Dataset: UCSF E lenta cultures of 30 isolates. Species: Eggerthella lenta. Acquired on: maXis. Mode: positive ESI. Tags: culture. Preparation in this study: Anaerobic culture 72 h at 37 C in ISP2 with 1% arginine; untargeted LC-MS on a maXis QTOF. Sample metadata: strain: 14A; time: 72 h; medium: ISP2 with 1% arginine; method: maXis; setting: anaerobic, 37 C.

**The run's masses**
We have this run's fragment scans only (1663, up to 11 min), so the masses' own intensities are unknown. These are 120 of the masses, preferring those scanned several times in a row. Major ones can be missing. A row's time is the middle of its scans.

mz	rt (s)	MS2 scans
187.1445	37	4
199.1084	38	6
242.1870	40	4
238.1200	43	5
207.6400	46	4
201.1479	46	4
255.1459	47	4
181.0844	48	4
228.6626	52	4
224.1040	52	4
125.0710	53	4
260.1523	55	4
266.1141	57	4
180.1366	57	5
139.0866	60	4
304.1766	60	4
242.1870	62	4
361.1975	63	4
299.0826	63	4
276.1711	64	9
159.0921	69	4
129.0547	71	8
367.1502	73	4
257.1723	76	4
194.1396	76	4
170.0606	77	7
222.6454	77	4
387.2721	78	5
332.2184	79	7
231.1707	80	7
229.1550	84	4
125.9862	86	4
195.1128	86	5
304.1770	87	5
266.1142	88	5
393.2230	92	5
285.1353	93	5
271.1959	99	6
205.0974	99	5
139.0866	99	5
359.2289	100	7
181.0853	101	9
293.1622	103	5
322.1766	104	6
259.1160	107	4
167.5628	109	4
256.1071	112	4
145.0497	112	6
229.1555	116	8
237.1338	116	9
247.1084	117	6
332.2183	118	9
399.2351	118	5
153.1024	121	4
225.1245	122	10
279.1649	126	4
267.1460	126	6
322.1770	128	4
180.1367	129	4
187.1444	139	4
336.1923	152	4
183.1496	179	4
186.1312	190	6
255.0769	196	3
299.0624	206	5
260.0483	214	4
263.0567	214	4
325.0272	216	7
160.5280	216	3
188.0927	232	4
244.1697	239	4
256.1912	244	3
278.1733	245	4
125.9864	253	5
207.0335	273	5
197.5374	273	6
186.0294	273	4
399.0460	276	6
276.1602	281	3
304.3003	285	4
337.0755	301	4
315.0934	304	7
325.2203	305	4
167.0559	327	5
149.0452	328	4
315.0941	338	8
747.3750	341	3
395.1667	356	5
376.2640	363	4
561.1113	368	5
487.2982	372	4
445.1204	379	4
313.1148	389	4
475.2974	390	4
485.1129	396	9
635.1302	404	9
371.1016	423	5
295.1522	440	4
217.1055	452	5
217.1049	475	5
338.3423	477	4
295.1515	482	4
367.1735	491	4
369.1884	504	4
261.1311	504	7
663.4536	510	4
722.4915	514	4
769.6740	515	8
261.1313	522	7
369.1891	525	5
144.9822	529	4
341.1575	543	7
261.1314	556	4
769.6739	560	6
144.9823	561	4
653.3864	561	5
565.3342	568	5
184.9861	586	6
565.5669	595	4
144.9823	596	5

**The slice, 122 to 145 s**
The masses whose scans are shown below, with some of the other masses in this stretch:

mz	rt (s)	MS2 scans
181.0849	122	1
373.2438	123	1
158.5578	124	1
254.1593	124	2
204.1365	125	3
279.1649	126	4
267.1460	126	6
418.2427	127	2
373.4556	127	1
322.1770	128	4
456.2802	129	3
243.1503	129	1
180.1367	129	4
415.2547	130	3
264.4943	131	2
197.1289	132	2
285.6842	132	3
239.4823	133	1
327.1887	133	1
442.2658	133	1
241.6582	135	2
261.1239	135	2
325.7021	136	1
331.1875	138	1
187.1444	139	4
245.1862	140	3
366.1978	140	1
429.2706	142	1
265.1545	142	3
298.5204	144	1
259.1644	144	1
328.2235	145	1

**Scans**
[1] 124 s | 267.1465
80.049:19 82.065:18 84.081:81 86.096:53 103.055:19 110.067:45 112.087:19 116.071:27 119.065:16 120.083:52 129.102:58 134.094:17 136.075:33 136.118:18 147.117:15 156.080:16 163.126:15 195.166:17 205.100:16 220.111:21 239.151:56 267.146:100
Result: Ion formula probably C12H19N4O3+. This scan alone may not settle the call. Estimated probability 0.74.
Peaks: 80.049 = C5H6N+; 82.065 = C5H8N+; 84.081 = C5H10N+; 86.096 = C5H12N+; 103.055 = C8H7+; 112.087 = C5H10N3+; 116.071 = C5H10NO2+; 129.102 = C6H13N2O+; 134.094 = C4H12N3O2+; 136.075 = C8H10NO+; 239.151 = C11H19N4O2+ (loss of CO); 267.146 = precursor

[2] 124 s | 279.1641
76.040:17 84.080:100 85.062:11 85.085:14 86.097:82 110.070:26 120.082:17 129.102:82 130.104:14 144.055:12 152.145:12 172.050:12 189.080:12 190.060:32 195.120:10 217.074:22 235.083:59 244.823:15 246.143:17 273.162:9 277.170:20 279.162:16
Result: Low-mass fragments fit 120.082 C8H10N+, 86.097 C5H12N+, 84.080 C5H10N+, 76.040 C2H6NO2+. Commonly read as 120.082 (phenylalanine immonium), 86.097 (leucine or isoleucine immonium), 84.080 (lysine or pipecolate immonium), though other structures fit. No confident formula. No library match.

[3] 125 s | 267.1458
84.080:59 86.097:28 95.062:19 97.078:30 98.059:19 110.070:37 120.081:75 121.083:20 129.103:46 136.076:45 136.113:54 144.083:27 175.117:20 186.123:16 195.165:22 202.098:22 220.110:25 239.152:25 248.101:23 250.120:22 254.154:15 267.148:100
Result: Precursor loses CO to 239.152. Ranked ion formulas (unconfirmed): C12H19N4O3+ 0.80. The first would be C12H18N4O3 as [M+H]+. Under C12H19N4O3+: fragments: 250.120 C12H16N3O3+, 239.152 C11H19N4O2+, 202.098 C11H12N3O+, 136.113 C9H14N+, 136.076 C8H10NO+, 129.103 C6H13N2O+, 120.081 C8H10N+, 86.097 C5H12N+, 84.080 C5H10N+. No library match.

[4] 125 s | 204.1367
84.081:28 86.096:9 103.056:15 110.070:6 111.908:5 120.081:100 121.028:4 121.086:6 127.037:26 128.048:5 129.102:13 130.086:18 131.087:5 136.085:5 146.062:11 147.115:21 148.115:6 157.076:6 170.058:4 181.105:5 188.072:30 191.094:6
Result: Low-mass fragments fit 120.081 C8H10N+, 84.081 C5H10N+. Commonly read as 120.081 (phenylalanine immonium), 84.081 (lysine or pipecolate immonium), though other structures fit. No confident formula. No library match.

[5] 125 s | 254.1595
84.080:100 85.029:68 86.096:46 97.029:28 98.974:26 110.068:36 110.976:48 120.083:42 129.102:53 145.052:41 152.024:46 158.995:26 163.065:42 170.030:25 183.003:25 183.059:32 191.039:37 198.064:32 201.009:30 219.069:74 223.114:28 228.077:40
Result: Ion formula probably C10H24NO6+. Another ion of the same compound would help confirm this. Much of the strong signal is not assigned to this ion.

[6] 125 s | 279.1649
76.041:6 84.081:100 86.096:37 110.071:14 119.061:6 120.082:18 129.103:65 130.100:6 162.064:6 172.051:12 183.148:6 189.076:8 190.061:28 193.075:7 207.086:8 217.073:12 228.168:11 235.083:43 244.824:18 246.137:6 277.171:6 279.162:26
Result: Low-mass fragments fit 129.103 C6H13N2O+, 120.082 C8H10N+, 86.096 C5H12N+, 84.081 C5H10N+. Commonly read as 120.082 (phenylalanine immonium), 86.096 (leucine or isoleucine immonium), 84.081 (lysine or pipecolate immonium), though other structures fit. No confident formula. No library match.

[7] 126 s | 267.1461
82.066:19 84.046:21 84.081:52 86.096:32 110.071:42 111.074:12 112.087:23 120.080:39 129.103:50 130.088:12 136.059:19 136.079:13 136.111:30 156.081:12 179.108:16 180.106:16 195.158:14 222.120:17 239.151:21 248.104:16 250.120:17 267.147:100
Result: Ion formula probably C12H19N4O3+. This scan alone may not settle the call. Estimated probability 0.75.
Peaks: 82.066 = C5H8N+; 84.081 = C5H10N+; 86.096 = C5H12N+; 110.071 = C5H8N3+; 112.087 = C5H10N3+; 129.103 = C6H13N2O+; 156.081 = C11H10N+; 239.151 = C11H19N4O2+ (loss of CO); 250.120 = C12H16N3O3+ (loss of NH3); 267.147 = precursor

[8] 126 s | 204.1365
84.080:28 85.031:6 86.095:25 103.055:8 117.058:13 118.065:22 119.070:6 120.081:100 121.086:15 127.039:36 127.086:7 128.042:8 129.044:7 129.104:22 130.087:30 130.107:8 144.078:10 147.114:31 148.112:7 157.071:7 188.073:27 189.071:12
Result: Precursor loses C2H5NO2 to 129.104. Low-mass fragments fit 148.112 C10H14N+, 130.087 C6H12NO2+, 120.081 C8H10N+, 118.065 C8H8N+. Commonly read as 120.081 (phenylalanine immonium), though other structures fit. No confident formula. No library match.

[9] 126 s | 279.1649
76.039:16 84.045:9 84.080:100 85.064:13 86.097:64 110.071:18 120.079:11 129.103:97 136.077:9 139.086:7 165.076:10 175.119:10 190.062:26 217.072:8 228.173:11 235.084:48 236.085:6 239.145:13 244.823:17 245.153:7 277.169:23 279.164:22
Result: Low-mass fragments fit 86.097 C5H12N+, 84.080 C5H10N+, 84.045 C4H6NO+, 76.039 C2H6NO2+. Commonly read as 86.097 (leucine or isoleucine immonium), 84.080 (lysine or pipecolate immonium), though other structures fit. No confident formula. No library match.

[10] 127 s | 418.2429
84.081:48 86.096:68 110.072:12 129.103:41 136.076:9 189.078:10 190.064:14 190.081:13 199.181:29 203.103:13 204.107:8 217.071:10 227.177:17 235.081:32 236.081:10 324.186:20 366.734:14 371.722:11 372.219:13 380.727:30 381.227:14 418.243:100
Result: Ion formula probably C20H36NO8+. The call may need more than this one scan.

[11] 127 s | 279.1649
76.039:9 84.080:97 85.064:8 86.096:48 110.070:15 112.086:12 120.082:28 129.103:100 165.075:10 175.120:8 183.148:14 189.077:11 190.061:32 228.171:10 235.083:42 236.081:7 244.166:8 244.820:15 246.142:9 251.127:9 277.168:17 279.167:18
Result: Low-mass fragments fit 112.086 C5H10N3+, 86.096 C5H12N+, 84.080 C5H10N+, 76.039 C2H6NO2+. Commonly read as 86.096 (leucine or isoleucine immonium), 84.080 (lysine or pipecolate immonium), though other structures fit. No confident formula. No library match.

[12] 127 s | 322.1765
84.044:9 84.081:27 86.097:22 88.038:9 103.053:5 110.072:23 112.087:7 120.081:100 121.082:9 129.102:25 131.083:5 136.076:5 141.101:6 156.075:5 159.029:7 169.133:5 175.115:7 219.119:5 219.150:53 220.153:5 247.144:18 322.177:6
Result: C16H24N3O4+; most likely C16H23N3O4 as [M+H]+. No structure assigned. Estimated probability 0.96.
Chance of each structure for C16H23N3O4 [M+H]+: Phe-Val-Gly, CC(C)C(NC(=O)C(N)Cc1ccccc1)C(=O)NCC(=O)O: 0.17; Val-Phe-Gly, CC(C)C(N)C(=O)NC(Cc1ccccc1)C(=O)NCC(=O)O: 0.08; Phe-Gly-Val, CC(C)C(NC(=O)CNC(=O)C(N)Cc1ccccc1)C(=O)O: 0.04; none of these: 0.71
Peaks: 84.044 = C4H6NO+; 84.081 = C5H10N+; 86.097 = C5H12N+; 110.072 = C5H8N3+; 112.087 = C5H10N3+; 120.081 = C8H10N+; 129.102 = C6H13N2O+; 136.076 = C8H10NO+; 169.133 = C9H17N2O+; 219.150 = C13H19N2O+; 247.144 = C14H19N2O2+ (loss of C2H5NO2); 322.177 = precursor

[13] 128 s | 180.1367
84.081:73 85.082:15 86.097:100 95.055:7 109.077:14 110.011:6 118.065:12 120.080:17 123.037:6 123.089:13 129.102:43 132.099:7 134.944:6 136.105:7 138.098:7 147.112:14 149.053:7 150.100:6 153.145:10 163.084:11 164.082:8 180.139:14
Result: Low-mass fragments fit 120.080 C8H10N+, 86.097 C5H12N+, 84.081 C5H10N+. Commonly read as 120.080 (phenylalanine immonium), 86.097 (leucine or isoleucine immonium), 84.081 (lysine or pipecolate immonium), though other structures fit. No confident formula. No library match.

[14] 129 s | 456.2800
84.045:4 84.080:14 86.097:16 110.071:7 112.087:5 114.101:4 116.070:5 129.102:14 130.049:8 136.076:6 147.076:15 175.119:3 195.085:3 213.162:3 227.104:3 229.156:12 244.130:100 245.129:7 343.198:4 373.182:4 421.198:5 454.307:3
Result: C21H38N5O6+; most likely C21H37N5O6 as [M+H]+. No structure assigned. Estimated probability 0.95.
Peaks: 84.045 = C4H6NO+; 84.080 = C5H10N+; 86.097 = C5H12N+; 110.071 = C5H8N3+; 112.087 = C5H10N3+; 116.070 = C5H10NO2+; 129.102 = C6H13N2O+; 130.049 = C5H8NO3+; 136.076 = C8H10NO+; 229.156 = C11H21N2O3+; 244.130 = C10H18N3O4+; 245.129 = C14H17N2O2+

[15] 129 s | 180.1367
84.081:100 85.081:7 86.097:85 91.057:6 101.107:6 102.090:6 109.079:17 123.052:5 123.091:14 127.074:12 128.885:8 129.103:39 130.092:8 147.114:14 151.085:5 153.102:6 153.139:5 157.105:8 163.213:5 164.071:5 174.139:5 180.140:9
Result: Low-mass fragments fit 86.097 C5H12N+, 84.081 C5H10N+. Commonly read as 86.097 (leucine or isoleucine immonium), 84.081 (lysine or pipecolate immonium), though other structures fit. No confident formula. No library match.

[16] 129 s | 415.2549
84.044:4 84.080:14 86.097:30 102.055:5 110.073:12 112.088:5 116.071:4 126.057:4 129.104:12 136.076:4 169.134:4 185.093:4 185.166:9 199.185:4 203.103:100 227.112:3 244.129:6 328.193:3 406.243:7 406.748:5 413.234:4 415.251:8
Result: Ion formula probably C19H35N4O6+. This scan alone may not settle the call. Estimated probability 0.74.
Peaks: 84.080 = C5H10N+; 86.097 = C5H12N+; 102.055 = C4H8NO2+; 169.134 = C9H17N2O+; 185.166 = C10H21N2O+; 203.103 = C8H15N2O4+; 244.129 = C10H18N3O4+; 415.251 = precursor

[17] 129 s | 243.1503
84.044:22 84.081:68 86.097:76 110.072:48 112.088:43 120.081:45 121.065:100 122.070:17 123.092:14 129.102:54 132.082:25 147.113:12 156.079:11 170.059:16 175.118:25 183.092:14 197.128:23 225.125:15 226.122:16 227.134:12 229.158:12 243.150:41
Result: Ion formula probably C15H19N2O+. Estimated probability 0.63.
Peaks: 84.044 = C4H6NO+; 84.081 = C5H10N+; 86.097 = C5H12N+; 120.081 = C8H10N+; 121.065 = C8H9O+; 123.092 = C7H11N2+; 129.102 = C6H13N2O+; 132.082 = C9H10N+; 183.092 = C12H11N2+ (loss of C3H8O); 226.122 = C15H16NO+ (loss of NH3); 243.150 = precursor

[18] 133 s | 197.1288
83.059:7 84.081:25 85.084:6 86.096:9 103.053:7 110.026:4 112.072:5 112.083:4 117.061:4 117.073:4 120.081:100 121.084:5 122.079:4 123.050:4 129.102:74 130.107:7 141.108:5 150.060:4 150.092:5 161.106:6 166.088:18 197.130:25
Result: C10H17N2O2+; most likely C10H16N2O2 as [M+H]+. No structure assigned. This scan alone may not settle the call. Estimated probability 0.77.
Peaks: 84.081 = C5H10N+; 86.096 = C5H12N+; 103.053 = C8H7+; 120.081 = C8H10N+ (loss of C2H7NO2); 129.102 = C6H13N2O+ (loss of C4H4O); 150.092 = C9H12NO+ (loss of CH5NO); 197.130 = precursor

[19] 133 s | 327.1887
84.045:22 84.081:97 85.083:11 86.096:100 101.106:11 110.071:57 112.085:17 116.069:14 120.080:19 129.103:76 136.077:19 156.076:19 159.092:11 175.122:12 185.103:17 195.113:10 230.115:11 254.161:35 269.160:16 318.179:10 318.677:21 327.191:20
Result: Low-mass fragments fit 129.103 C6H13N2O+, 110.071 C5H8N3+, 86.096 C5H12N+, 84.081 C5H10N+, 84.045 C4H6NO+. Commonly read as 110.071 (histidine immonium), 86.096 (leucine or isoleucine immonium), 84.081 (lysine or pipecolate immonium), though other structures fit. No confident formula. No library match.

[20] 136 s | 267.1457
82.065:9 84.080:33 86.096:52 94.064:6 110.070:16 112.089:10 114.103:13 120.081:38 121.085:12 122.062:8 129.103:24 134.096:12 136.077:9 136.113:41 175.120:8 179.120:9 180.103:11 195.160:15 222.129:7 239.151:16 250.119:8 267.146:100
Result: Ion formula probably C12H19N4O3+. Estimated probability 0.76.
Peaks: 82.065 = C5H8N+; 84.080 = C5H10N+; 86.096 = C5H12N+; 94.064 = C6H8N+; 114.103 = C5H12N3+; 120.081 = C8H10N+; 129.103 = C6H13N2O+; 134.096 = C9H12N+; 136.113 = C9H14N+; 175.120 = C6H15N4O2+ (loss of C6H4O); 180.103 = C10H14NO2+ (loss of C2H5N3O); 195.160 = C10H19N4+ (loss of C2O3); 239.151 = C11H19N4O2+ (loss of CO); 250.119 = C12H16N3O3+ (loss of NH3); 267.146 = precursor

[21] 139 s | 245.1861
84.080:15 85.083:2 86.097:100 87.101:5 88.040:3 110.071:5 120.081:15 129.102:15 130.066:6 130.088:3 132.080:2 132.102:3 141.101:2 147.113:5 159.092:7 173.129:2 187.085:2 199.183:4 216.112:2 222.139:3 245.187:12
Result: [M+H]+ of C12H24N2O3; probably H-Ile-Leu-OH, CCC(C)C(N)C(=O)NC(CC(C)C)C(=O)O or a near isomer. Estimated probability 0.74. Likely class: Carboxylic acids and derivatives.
Peaks: 84.080 = C5H10N+; 86.097 = C5H12N+; 120.081 = C8H10N+; 129.102 = C6H13N2O+; 130.066 = C9H8N+; 147.113 = C6H15N2O2+ (loss of C6H10O); 245.187 = precursor

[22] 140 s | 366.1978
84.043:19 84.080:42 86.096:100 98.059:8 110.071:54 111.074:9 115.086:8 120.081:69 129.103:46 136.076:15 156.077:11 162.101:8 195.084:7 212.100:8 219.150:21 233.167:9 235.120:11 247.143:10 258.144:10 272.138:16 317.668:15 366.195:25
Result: Low-mass fragments fit 156.077 C6H10N3O2+, 136.076 C8H10NO+, 129.103 C6H13N2O+, 120.081 C8H10N+, 115.086 C5H11N2O+, 86.096 C5H12N+, 84.080 C5H10N+. Commonly read as 120.081 (phenylalanine immonium), 86.096 (leucine or isoleucine immonium), 84.080 (lysine or pipecolate immonium), though other structures fit. No confident formula. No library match.

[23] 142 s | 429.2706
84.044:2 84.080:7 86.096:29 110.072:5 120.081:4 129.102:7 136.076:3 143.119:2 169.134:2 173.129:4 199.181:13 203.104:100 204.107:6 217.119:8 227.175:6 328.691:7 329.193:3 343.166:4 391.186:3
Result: C20H37N4O6+; most likely C20H36N4O6 as [M+H]+. No structure assigned. Estimated probability 0.96. Likely class: Polypeptides.
Peaks: 84.080 = C5H10N+; 86.096 = C5H12N+; 110.072 = C5H8N3+; 120.081 = C8H10N+; 129.102 = C6H13N2O+; 173.129 = C8H17N2O2+; 199.181 = C11H23N2O+; 203.104 = C8H15N2O4+; 217.119 = C9H17N2O4+; 227.175 = C12H23N2O2+

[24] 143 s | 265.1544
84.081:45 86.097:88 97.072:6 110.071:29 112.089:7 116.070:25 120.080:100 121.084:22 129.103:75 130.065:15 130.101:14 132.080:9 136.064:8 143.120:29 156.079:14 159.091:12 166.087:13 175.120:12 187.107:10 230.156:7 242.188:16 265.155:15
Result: C14H21N2O3+; most likely C14H20N2O3 as [M+H]+. No structure assigned. Estimated probability 0.71. Likely class: Carboxylic acids and derivatives.
Chance of each structure for C14H20N2O3 [M+H]+: Valylphenylalanine, CC(C)C(N)C(=O)NC(Cc1ccccc1)C(=O)O: 0.08; Phenamide, CC(C)(N)CC(=O)NC(Cc1ccccc1)C(=O)O: 0.04; none of these: 0.88
Peaks: 84.081 = C5H10N+; 86.097 = C5H12N+; 116.070 = C5H10NO2+; 120.080 = C8H10N+; 129.103 = C6H13N2O+; 130.065 = C9H8N+; 166.087 = C9H12NO2+ (loss of C5H9NO); 187.107 = C8H15N2O3+ (loss of C6H6); 265.155 = precursor

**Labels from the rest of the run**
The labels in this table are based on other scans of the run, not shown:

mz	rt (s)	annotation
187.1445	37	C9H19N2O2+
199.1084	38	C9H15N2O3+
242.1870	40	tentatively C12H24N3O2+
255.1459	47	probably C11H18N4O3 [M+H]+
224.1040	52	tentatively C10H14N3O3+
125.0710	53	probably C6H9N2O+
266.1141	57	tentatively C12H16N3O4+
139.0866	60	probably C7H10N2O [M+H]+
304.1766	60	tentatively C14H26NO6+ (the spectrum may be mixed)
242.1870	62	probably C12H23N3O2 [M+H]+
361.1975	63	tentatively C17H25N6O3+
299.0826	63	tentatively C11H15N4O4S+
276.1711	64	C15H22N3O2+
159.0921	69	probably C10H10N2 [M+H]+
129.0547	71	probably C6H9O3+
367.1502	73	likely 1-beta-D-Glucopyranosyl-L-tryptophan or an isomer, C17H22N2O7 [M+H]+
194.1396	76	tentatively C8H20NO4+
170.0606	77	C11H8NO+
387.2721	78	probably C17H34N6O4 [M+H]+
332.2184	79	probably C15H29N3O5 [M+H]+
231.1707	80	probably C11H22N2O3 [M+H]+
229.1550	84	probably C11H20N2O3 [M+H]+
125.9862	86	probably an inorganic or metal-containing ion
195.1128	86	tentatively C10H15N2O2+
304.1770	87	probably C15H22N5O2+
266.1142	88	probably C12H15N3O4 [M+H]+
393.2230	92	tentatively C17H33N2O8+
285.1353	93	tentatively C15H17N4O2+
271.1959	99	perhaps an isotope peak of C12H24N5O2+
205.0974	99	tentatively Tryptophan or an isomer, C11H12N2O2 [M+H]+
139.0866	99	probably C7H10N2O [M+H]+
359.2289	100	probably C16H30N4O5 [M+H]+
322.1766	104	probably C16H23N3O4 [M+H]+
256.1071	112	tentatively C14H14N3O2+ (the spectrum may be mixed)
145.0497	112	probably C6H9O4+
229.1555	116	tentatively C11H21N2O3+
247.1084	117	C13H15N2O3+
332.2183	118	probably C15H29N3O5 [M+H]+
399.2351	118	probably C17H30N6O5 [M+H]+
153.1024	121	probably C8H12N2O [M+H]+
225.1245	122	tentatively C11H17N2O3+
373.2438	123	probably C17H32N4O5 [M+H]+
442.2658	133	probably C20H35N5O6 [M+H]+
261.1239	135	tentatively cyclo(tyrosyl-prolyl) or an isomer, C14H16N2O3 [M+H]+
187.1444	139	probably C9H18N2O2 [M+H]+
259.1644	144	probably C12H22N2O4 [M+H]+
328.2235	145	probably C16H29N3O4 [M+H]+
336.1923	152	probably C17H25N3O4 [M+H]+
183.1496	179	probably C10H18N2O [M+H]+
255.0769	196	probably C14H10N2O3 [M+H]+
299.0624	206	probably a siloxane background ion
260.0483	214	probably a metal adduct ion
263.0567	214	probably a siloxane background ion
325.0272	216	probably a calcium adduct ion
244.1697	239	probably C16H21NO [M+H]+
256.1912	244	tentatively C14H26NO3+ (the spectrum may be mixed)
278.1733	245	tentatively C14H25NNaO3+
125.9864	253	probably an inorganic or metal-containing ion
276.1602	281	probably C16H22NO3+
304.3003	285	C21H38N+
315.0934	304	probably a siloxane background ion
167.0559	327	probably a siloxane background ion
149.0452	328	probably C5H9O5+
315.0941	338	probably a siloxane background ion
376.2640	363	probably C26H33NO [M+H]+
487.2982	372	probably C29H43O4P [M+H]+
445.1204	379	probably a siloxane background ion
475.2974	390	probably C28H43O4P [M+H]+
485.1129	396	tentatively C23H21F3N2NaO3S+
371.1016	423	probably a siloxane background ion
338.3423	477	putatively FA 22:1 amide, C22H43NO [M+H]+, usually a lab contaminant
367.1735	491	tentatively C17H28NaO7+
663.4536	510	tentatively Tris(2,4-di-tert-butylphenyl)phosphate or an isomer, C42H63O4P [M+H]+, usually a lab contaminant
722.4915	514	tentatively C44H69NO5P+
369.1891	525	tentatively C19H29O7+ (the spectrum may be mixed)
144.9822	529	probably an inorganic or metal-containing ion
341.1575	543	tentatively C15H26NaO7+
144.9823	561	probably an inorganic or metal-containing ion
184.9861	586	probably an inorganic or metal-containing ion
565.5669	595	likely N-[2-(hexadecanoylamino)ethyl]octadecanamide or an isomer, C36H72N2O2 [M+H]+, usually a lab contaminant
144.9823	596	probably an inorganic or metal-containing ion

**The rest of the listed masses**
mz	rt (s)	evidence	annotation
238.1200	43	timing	probably [M+H-NH3]+ of the molecule that gives 255.1459 (C11H18N4O3)
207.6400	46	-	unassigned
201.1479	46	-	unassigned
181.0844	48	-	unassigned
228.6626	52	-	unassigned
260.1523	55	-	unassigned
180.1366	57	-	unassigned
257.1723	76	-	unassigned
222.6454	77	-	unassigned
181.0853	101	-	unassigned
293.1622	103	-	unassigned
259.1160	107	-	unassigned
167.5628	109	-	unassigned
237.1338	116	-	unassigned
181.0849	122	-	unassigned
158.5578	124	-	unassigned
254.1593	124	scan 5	tentatively C10H24NO6+ (the spectrum may be mixed)
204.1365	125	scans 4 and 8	unassigned
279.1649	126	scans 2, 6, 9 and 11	unassigned
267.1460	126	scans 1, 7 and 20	tentatively C12H19N4O3+
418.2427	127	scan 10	tentatively C20H36NO8+
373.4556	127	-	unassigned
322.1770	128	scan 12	probably C16H23N3O4 [M+H]+
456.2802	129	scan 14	probably C21H37N5O6 [M+H]+
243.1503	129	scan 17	tentatively C15H19N2O+
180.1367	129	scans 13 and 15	unassigned
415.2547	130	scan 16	tentatively C19H35N4O6+
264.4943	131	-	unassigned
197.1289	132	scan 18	probably C10H16N2O2 [M+H]+
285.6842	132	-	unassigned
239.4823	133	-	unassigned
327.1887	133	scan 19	unassigned
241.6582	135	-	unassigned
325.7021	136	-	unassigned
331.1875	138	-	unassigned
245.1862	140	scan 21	likely H-Ile-Leu-OH or an isomer, C12H24N2O3 [M+H]+
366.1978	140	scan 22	unassigned
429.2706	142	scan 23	probably C20H36N4O6 [M+H]+
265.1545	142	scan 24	probably C14H20N2O3 [M+H]+
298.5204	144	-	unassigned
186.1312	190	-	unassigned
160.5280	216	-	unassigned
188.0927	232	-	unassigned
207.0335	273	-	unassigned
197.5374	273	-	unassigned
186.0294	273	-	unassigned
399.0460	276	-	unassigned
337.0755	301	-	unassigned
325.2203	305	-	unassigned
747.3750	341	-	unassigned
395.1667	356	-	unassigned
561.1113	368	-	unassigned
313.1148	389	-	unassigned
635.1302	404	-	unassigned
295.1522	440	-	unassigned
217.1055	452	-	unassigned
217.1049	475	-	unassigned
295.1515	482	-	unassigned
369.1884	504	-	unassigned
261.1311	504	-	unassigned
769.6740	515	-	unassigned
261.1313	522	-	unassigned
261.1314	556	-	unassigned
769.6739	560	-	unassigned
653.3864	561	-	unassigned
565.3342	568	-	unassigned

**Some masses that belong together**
- At 47 s, 2 masses probably come from one molecule, C11H18N4O3: 255.1459 [M+H]+ and 238.1200 [M+H-NH3]+.